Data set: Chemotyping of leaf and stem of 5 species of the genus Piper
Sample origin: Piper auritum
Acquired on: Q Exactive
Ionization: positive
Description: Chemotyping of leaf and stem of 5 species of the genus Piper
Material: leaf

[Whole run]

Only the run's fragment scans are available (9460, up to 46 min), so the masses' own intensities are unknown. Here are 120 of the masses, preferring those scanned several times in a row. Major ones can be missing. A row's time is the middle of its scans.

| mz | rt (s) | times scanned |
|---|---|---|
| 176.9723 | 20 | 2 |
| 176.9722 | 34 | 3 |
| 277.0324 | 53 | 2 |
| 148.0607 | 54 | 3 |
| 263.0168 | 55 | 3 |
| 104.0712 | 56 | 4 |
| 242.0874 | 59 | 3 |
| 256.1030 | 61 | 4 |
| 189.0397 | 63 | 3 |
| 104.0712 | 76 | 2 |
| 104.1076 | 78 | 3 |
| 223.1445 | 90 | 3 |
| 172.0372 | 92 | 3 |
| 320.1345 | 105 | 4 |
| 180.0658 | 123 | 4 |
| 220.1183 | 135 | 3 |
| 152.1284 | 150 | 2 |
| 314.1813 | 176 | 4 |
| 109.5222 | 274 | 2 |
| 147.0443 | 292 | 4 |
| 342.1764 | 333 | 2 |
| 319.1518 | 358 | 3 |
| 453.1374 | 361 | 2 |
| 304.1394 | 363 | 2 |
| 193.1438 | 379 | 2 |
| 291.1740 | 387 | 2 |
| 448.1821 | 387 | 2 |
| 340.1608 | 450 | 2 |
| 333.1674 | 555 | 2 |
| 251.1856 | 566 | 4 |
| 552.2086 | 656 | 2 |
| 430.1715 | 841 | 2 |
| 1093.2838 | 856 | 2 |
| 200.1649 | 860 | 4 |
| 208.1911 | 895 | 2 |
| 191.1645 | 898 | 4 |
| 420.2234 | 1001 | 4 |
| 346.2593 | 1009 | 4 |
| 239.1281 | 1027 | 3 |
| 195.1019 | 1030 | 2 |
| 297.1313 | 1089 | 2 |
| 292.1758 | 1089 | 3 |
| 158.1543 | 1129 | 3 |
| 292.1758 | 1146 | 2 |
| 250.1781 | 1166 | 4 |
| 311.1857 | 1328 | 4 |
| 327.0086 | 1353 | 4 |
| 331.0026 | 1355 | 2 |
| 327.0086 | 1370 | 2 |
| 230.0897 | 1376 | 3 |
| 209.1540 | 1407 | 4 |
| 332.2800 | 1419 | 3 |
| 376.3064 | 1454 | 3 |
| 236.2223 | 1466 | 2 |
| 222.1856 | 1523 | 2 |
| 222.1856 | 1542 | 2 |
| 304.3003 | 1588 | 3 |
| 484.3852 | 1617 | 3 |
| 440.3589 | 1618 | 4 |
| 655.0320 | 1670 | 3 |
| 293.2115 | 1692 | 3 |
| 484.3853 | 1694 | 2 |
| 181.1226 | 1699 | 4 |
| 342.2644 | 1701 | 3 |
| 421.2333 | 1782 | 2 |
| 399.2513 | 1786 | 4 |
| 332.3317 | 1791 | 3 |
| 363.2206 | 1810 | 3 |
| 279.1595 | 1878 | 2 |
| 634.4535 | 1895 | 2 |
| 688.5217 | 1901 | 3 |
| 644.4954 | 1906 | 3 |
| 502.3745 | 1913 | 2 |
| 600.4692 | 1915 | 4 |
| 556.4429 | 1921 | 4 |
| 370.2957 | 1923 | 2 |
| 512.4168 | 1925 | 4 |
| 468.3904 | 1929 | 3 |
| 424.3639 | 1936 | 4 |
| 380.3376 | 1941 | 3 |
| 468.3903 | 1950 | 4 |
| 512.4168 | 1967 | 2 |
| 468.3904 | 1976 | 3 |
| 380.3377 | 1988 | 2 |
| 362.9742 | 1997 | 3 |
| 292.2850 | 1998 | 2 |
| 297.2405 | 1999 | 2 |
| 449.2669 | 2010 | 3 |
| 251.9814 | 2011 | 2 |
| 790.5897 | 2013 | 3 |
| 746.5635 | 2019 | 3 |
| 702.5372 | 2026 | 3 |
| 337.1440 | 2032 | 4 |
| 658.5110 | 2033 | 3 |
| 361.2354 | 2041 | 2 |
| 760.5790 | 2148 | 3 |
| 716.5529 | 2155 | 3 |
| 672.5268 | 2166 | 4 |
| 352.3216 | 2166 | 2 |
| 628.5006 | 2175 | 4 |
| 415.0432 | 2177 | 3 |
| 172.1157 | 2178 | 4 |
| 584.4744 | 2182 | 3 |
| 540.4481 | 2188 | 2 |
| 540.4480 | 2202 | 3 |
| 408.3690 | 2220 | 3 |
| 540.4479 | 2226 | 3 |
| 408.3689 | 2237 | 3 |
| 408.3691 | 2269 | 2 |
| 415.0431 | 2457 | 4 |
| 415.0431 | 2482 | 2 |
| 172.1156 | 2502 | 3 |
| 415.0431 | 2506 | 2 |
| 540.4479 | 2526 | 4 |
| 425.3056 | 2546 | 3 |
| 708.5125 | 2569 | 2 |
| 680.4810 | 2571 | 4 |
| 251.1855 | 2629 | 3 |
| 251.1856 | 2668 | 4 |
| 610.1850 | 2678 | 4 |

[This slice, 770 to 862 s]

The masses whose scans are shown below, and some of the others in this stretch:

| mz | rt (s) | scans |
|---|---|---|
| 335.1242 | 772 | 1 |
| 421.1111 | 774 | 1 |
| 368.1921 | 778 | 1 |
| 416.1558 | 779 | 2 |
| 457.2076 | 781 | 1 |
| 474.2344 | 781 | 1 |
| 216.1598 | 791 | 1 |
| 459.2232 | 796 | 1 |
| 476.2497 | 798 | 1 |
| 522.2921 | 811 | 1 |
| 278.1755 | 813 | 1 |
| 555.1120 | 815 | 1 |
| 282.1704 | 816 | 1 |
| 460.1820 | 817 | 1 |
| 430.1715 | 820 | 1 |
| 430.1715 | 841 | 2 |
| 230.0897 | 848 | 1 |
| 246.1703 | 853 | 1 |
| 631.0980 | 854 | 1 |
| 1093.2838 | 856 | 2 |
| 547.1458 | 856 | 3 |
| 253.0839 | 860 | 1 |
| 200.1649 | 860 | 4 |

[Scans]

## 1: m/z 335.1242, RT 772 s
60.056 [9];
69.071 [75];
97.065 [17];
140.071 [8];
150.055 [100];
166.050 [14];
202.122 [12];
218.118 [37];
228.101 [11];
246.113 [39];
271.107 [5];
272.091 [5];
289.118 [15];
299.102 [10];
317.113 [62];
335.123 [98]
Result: Composition C16H19N2O6+; not identified further. (p = 0.95).
Assigned peaks: 69.071 C5H9+; 97.065 C6H9O+; 140.071 C7H10NO2+; 150.055 C8H8NO2+; 166.050 C8H8NO3+; 202.122 C13H16NO+; 218.118 C13H16NO2+; 228.101 C14H14NO2+; 246.113 C14H16NO3+; 272.091 C15H14NO4+; 289.118 C15H17N2O4+; 317.113 C16H17N2O5+; 335.123 C16H19N2O6+ precursor

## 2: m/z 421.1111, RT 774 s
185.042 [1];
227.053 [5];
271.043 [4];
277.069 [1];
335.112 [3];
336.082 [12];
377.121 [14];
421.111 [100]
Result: C18H22NaO10+; most likely C18H22O10 as [M+Na]+. No structure assigned. (p = 0.98).
Assigned peaks: 185.042 C6H10NaO5+; 227.053 C8H12NaO6+; 271.043 C9H12NaO8+; 277.069 C12H14NaO6+; 335.112 C17H19O7+; 336.082 C14H17NaO8+•; 377.121 C17H22NaO8+; 421.111 C18H22NaO10+ precursor

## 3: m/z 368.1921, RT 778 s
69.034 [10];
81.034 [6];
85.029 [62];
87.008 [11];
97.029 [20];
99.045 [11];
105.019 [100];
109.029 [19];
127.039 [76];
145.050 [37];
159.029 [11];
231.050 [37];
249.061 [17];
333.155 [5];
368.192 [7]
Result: C15H30NO9+; most likely C15H26O9 as [M+NH4]+. No structure assigned. (p = 1.00).
Ranked candidates for C15H26O9 [M+NH4]+: 0.18 CCCCCCOC1OC(COC(=O)CC(=O)O)C(O)C(O)C1O (in silico); 0.82 not listed
Assigned peaks: 69.034 C4H5O+; 81.034 C5H5O+; 85.029 C4H5O2+; 87.008 C3H3O3+; 97.029 C5H5O2+; 99.045 C5H7O2+; 105.019 C3H5O4+; 109.029 C6H5O2+; 127.039 C6H7O3+; 145.050 C6H9O4+; 159.029 C6H7O5+; 333.155 C15H25O8+; 368.192 C15H30NO9+ precursor

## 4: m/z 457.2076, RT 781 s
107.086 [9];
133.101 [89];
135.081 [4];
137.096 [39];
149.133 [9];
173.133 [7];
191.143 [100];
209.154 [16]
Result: Composition C22H33O10+; not identified further. (p = 1.00).
Assigned peaks: 107.086 C8H11+; 133.101 C10H13+; 135.081 C9H11O+; 137.096 C9H13O+; 149.133 C11H17+; 173.133 C13H17+; 191.143 C13H19O+; 209.154 C13H21O2+

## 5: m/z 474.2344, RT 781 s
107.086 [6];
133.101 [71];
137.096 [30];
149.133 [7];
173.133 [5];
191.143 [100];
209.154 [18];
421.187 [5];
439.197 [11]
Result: C22H36NO10+; most likely C22H32O10 as [M+NH4]+. No structure assigned. (p = 0.99).
Ranked candidates for C22H32O10 [M+NH4]+: 0.18 CC1=CC(=O)CC(C)(C)C1C=CC(C)OC1OC(COC(=O)CC(=O)O)C(O)C(O)C1O (in silico); 0.82 not listed
Assigned peaks: 107.086 C8H11+; 133.101 C10H13+; 137.096 C9H13O+; 149.133 C11H17+; 173.133 C13H17+; 191.143 C13H19O+; 209.154 C13H21O2+; 421.187 C22H29O8+; 439.197 C22H31O9+

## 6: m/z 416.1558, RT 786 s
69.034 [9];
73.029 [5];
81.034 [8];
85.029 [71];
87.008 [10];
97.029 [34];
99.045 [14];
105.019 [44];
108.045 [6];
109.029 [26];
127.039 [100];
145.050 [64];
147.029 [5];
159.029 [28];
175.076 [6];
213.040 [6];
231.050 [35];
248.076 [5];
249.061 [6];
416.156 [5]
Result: Appears at about the same time as scan 2, and the two masses fit one molecule, C18H22O10, as [M+Na]+ there and [M+NH4]+ here. That would make the ion C18H26NO10+.
Assigned peaks: 69.034 C4H5O+; 73.029 C3H5O2+; 81.034 C5H5O+; 85.029 C4H5O2+; 87.008 C3H3O3+; 97.029 C5H5O2+; 99.045 C5H7O2+; 105.019 C3H5O4+; 109.029 C6H5O2+; 127.039 C6H7O3+; 145.050 C6H9O4+; 147.029 C5H7O5+; 159.029 C6H7O5+; 175.076 C11H11O2+; 213.040 C9H9O6+; 231.050 C9H11O7+; 248.076 C9H14NO7+; 249.061 C9H13O8+; 416.156 C18H26NO10+ precursor

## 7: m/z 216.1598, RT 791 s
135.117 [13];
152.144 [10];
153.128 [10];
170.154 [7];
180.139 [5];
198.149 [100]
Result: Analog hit: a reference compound | CCCC(C)CC(CN)CC(=O)O | [M+H]+ | delta +27.9949 | +CO. Formula C11H21NO3, [M+H]+. Treat the relationship as a lead only.
Assigned peaks: 135.117 C10H15+; 152.144 C10H18N+; 153.128 C10H17O+; 170.154 C10H20NO+; 180.139 C11H18NO+; 198.149 C11H20NO2+

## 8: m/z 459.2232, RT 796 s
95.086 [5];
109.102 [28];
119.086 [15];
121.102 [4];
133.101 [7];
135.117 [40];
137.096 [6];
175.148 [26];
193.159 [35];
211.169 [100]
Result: Tentatively CC1=CC(=O)CC(C)(C)C1CCC(C)OC1OC(COC(=O)CC(=O)O)C(O)C(O)C1O or a related isomer (C22H34O10, [M+H]+). (p = 0.70).
Assigned peaks: 95.086 C7H11+; 109.102 C8H13+; 119.086 C9H11+; 121.102 C9H13+; 133.101 C10H13+; 135.117 C10H15+; 137.096 C9H13O+; 175.148 C13H19+; 193.159 C13H21O+; 211.169 C13H23O2+

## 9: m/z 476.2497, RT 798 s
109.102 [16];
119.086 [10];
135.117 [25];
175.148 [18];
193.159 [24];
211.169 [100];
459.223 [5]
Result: Comes out with scan 8, and the two masses fit one molecule, C22H34O10, as [M+H]+ there and [M+NH4]+ here. That would make the ion C22H38NO10+.
Ranked candidates for C22H34O10 [M+NH4]+: 0.40 CC1=CC(=O)CC(C)(C)C1CCC(C)OC1OC(COC(=O)CC(=O)O)C(O)C(O)C1O; 0.60 not listed
Assigned peaks: 109.102 C8H13+; 119.086 C9H11+; 135.117 C10H15+; 175.148 C13H19+; 193.159 C13H21O+; 211.169 C13H23O2+; 459.223 C22H35O10+

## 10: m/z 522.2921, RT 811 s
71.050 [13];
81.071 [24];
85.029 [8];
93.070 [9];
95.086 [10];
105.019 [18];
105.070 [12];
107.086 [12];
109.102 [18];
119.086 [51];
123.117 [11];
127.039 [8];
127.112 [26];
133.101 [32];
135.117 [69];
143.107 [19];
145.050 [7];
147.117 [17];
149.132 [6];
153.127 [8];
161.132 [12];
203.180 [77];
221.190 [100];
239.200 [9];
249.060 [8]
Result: C24H44NO11+; most likely C24H40O11 as [M+NH4]+. No structure assigned. (p = 0.95).
Assigned peaks: 71.050 C4H7O+; 81.071 C6H9+; 85.029 C4H5O2+; 93.070 C7H9+; 95.086 C7H11+; 105.019 C3H5O4+; 105.070 C8H9+; 107.086 C8H11+; 109.102 C8H13+; 119.086 C9H11+; 123.117 C9H15+; 127.039 C6H7O3+; 127.112 C8H15O+; 133.101 C10H13+; 135.117 C10H15+; 143.107 C8H15O2+; 145.050 C6H9O4+; 147.117 C11H15+; 149.132 C11H17+; 153.127 C10H17O+; 161.132 C12H17+; 203.180 C15H23+; 221.190 C15H25O+

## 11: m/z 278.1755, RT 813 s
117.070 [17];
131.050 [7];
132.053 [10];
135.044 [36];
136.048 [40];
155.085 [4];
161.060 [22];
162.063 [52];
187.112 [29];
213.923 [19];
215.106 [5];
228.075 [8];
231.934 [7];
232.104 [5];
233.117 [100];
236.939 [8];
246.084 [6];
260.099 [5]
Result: Ion formula probably C16H24NO3+. (p = 0.59).
Assigned peaks: 117.070 C9H9+; 131.050 C9H7O+; 135.044 C8H7O2+; 161.060 C10H9O2+; 187.112 C13H15O+; 215.106 C14H15O2+; 233.117 C14H17O3+

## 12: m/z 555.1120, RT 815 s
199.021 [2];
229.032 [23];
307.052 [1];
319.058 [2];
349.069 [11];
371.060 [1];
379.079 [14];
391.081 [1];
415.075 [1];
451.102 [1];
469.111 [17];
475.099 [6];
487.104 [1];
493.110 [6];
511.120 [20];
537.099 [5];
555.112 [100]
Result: Tentatively COc1ccc(-c2cc(=O)c3c(O)c(C4OC(COC(=O)CC(=O)O)C(O)C(O)C4O)c(O)cc3o2)cc1 (C25H24O13, [M+Na]+). (p = 0.54).
Ranked candidates for C25H24O13 [M+Na]+: 0.54 COc1ccc(-c2cc(=O)c3c(O)c(C4OC(COC(=O)CC(=O)O)C(O)C(O)C4O)c(O)cc3o2)cc1; 0.07 COc1cc2oc(-c3ccc(O)cc3)cc(=O)c2c(O)c1C1OC(COC(=O)CC(=O)O)C(O)C(O)C1O; 0.39 not listed
Assigned peaks: 199.021 C6H8NaO6+; 229.032 C7H10NaO7+; 319.058 C17H12NaO5+; 349.069 C18H14NaO6+; 371.060 C13H16NaO11+; 379.079 C19H16NaO7+; 391.081 C22H15O7+; 469.111 C22H22NaO10+; 493.110 C24H22NaO10+; 511.120 C24H24NaO11+; 555.112 C25H24NaO13+ precursor

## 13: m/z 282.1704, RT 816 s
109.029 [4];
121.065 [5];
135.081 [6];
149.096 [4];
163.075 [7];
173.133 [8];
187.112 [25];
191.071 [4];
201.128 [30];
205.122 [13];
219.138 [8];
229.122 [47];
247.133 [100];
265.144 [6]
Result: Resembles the [M+NH4]+ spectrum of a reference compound (C=CC(C)(O)CCC=C(C)C1CC=C(C)C(=O)O1, m/z 268.1907); the precursor differs by +O -H2. So [M+NH4]+ of C15H20O4. The link is tentative.
Assigned peaks: 109.029 C6H5O2+; 121.065 C8H9O+; 135.081 C9H11O+; 149.096 C10H13O+; 173.133 C13H17+; 187.112 C13H15O+; 201.128 C14H17O+; 219.138 C14H19O2+; 229.122 C15H17O2+; 247.133 C15H19O3+

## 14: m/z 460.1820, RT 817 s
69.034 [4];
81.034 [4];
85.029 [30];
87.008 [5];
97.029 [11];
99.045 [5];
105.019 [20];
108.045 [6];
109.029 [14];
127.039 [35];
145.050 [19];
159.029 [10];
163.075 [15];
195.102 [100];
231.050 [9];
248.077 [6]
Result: C20H30NO11+; most likely C20H26O11 as [M+NH4]+. No structure assigned. (p = 0.99).
Ranked candidates for C20H26O11 [M+NH4]+: 0.11 C=CCc1cc(OC)c(OC2OC(COC(=O)CC(=O)O)C(O)C(O)C2O)c(OC)c1 (in silico); 0.89 not listed
Assigned peaks: 69.034 C4H5O+; 81.034 C5H5O+; 85.029 C4H5O2+; 87.008 C3H3O3+; 97.029 C5H5O2+; 99.045 C5H7O2+; 105.019 C3H5O4+; 109.029 C6H5O2+; 127.039 C6H7O3+; 145.050 C6H9O4+; 159.029 C6H7O5+; 163.075 C10H11O2+; 195.102 C11H15O3+; 231.050 C9H11O7+; 248.077 C9H14NO7+

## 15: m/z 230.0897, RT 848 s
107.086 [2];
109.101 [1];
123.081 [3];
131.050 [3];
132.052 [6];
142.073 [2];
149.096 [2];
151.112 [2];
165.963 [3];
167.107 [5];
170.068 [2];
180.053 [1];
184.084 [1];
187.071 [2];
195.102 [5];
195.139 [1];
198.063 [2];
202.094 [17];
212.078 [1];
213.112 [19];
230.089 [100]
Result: Composition C14H13O3+; not identified further. What was isolated is the M+1 isotope of that ion.

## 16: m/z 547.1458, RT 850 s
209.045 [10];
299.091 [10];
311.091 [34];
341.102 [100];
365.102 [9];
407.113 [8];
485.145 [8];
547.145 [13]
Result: Composition C26H27O13+; not identified further. (p = 1.00).
Assigned peaks: 209.045 C10H9O5+; 299.091 C17H15O5+; 311.091 C18H15O5+; 341.102 C19H17O6+; 365.102 C21H17O6+; 407.113 C23H19O7+; 485.145 C25H25O10+; 547.145 C26H27O13+ precursor

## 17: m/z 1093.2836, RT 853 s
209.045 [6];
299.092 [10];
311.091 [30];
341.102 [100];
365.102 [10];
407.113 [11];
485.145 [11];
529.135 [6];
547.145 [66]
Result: Composition C52H53O26+; not identified further. (p = 0.98).
Assigned peaks: 209.045 C10H9O5+; 299.092 C17H15O5+; 311.091 C18H15O5+; 341.102 C19H17O6+; 365.102 C21H17O6+; 407.113 C23H19O7+; 485.145 C25H25O10+

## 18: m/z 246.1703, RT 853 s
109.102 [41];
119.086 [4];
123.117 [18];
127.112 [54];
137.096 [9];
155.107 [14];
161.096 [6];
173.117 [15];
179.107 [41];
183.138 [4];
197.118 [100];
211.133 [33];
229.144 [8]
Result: Composition C12H24NO4+; not identified further. (p = 1.00). Class: Keto acids and derivatives.
Assigned peaks: 109.102 C8H13+; 119.086 C9H11+; 123.117 C9H15+; 127.112 C8H15O+; 137.096 C9H13O+; 155.107 C9H15O2+; 161.096 C11H13O+; 173.117 C9H17O3+; 179.107 C11H15O2+; 183.138 C11H19O2+; 197.118 C11H17O3+; 211.133 C12H19O3+; 229.144 C12H21O4+

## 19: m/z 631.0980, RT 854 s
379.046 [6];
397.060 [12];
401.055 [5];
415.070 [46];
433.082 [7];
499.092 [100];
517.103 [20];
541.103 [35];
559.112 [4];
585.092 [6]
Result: Ranked ion formulas (unconfirmed): C25H27O17S+ 0.33. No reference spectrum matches.

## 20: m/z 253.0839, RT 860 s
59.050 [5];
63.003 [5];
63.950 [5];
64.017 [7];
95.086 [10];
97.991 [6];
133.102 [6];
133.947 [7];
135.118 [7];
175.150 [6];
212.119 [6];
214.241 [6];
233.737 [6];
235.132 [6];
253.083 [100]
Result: Composition C14H14NaO3+; not identified further. Another ion of the same compound would help confirm this.

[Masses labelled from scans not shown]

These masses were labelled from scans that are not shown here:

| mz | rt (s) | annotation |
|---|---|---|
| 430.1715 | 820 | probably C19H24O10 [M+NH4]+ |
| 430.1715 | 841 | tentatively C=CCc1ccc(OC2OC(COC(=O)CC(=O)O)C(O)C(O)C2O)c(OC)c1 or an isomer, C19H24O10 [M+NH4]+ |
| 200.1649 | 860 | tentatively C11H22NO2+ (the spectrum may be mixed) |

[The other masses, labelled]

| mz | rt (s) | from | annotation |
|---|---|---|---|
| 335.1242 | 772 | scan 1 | C16H19N2O6+ |
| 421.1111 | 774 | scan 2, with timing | probably [M+Na]+ of the molecule that gives 416.1558 (C18H22O10) |
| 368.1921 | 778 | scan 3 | probably C15H26O9 [M+NH4]+ |
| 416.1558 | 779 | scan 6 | probably C18H22O10 [M+NH4]+ |
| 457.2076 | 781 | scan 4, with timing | probably [M+H]+ of the molecule that gives 474.2344 (C22H32O10) |
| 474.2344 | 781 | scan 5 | probably C22H32O10 [M+NH4]+ |
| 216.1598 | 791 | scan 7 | probably C11H21NO3 [M+H]+ |
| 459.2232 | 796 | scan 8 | tentatively CC1=CC(=O)CC(C)(C)C1CCC(C)OC1OC(COC(=O)CC(=O)O)C(O)C(O)C1O or an isomer, C22H34O10 [M+H]+ |
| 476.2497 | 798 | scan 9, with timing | probably [M+NH4]+ of the molecule that gives 459.2232 (C22H34O10) |
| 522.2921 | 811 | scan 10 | probably C24H40O11 [M+NH4]+ |
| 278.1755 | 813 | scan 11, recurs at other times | tentatively C16H24NO3+ (perhaps background, or a peak's tail) |
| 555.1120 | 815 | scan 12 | tentatively COc1ccc(-c2cc(=O)c3c(O)c(C4OC(COC(=O)CC(=O)O)C(O)C(O)C4O)c(O)cc3o2)cc1, C25H24O13 [M+Na]+ |
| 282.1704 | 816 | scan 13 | probably C15H20O4 [M+NH4]+ |
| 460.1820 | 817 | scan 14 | probably C20H26O11 [M+NH4]+ |
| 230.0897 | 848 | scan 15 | perhaps an isotope peak of C14H13O3+ |
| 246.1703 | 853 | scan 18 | C12H24NO4+ |
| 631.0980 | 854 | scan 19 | unknown |
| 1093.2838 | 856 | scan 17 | C52H53O26+ |
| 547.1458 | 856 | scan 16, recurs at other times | C26H27O13+ (perhaps background, or a peak's tail) |
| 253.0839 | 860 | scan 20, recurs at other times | probably C14H14NaO3+ (perhaps background, or a peak's tail) |

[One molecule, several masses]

- At 779 s, 2 masses probably come from one molecule, C18H22O10: 416.1558 [M+NH4]+ and 421.1111 [M+Na]+.
- At 781 s, 2 masses probably come from one molecule, C22H32O10: 474.2344 [M+NH4]+ and 457.2076 [M+H]+.
- At 796 s, 2 masses probably come from one molecule, tentatively CC1=CC(=O)CC(C)(C)C1CCC(C)OC1OC(COC(=O)CC(=O)O)C(O)C(O)C1O or an isomer (C22H34O10): 459.2232 [M+H]+ and 476.2497 [M+NH4]+.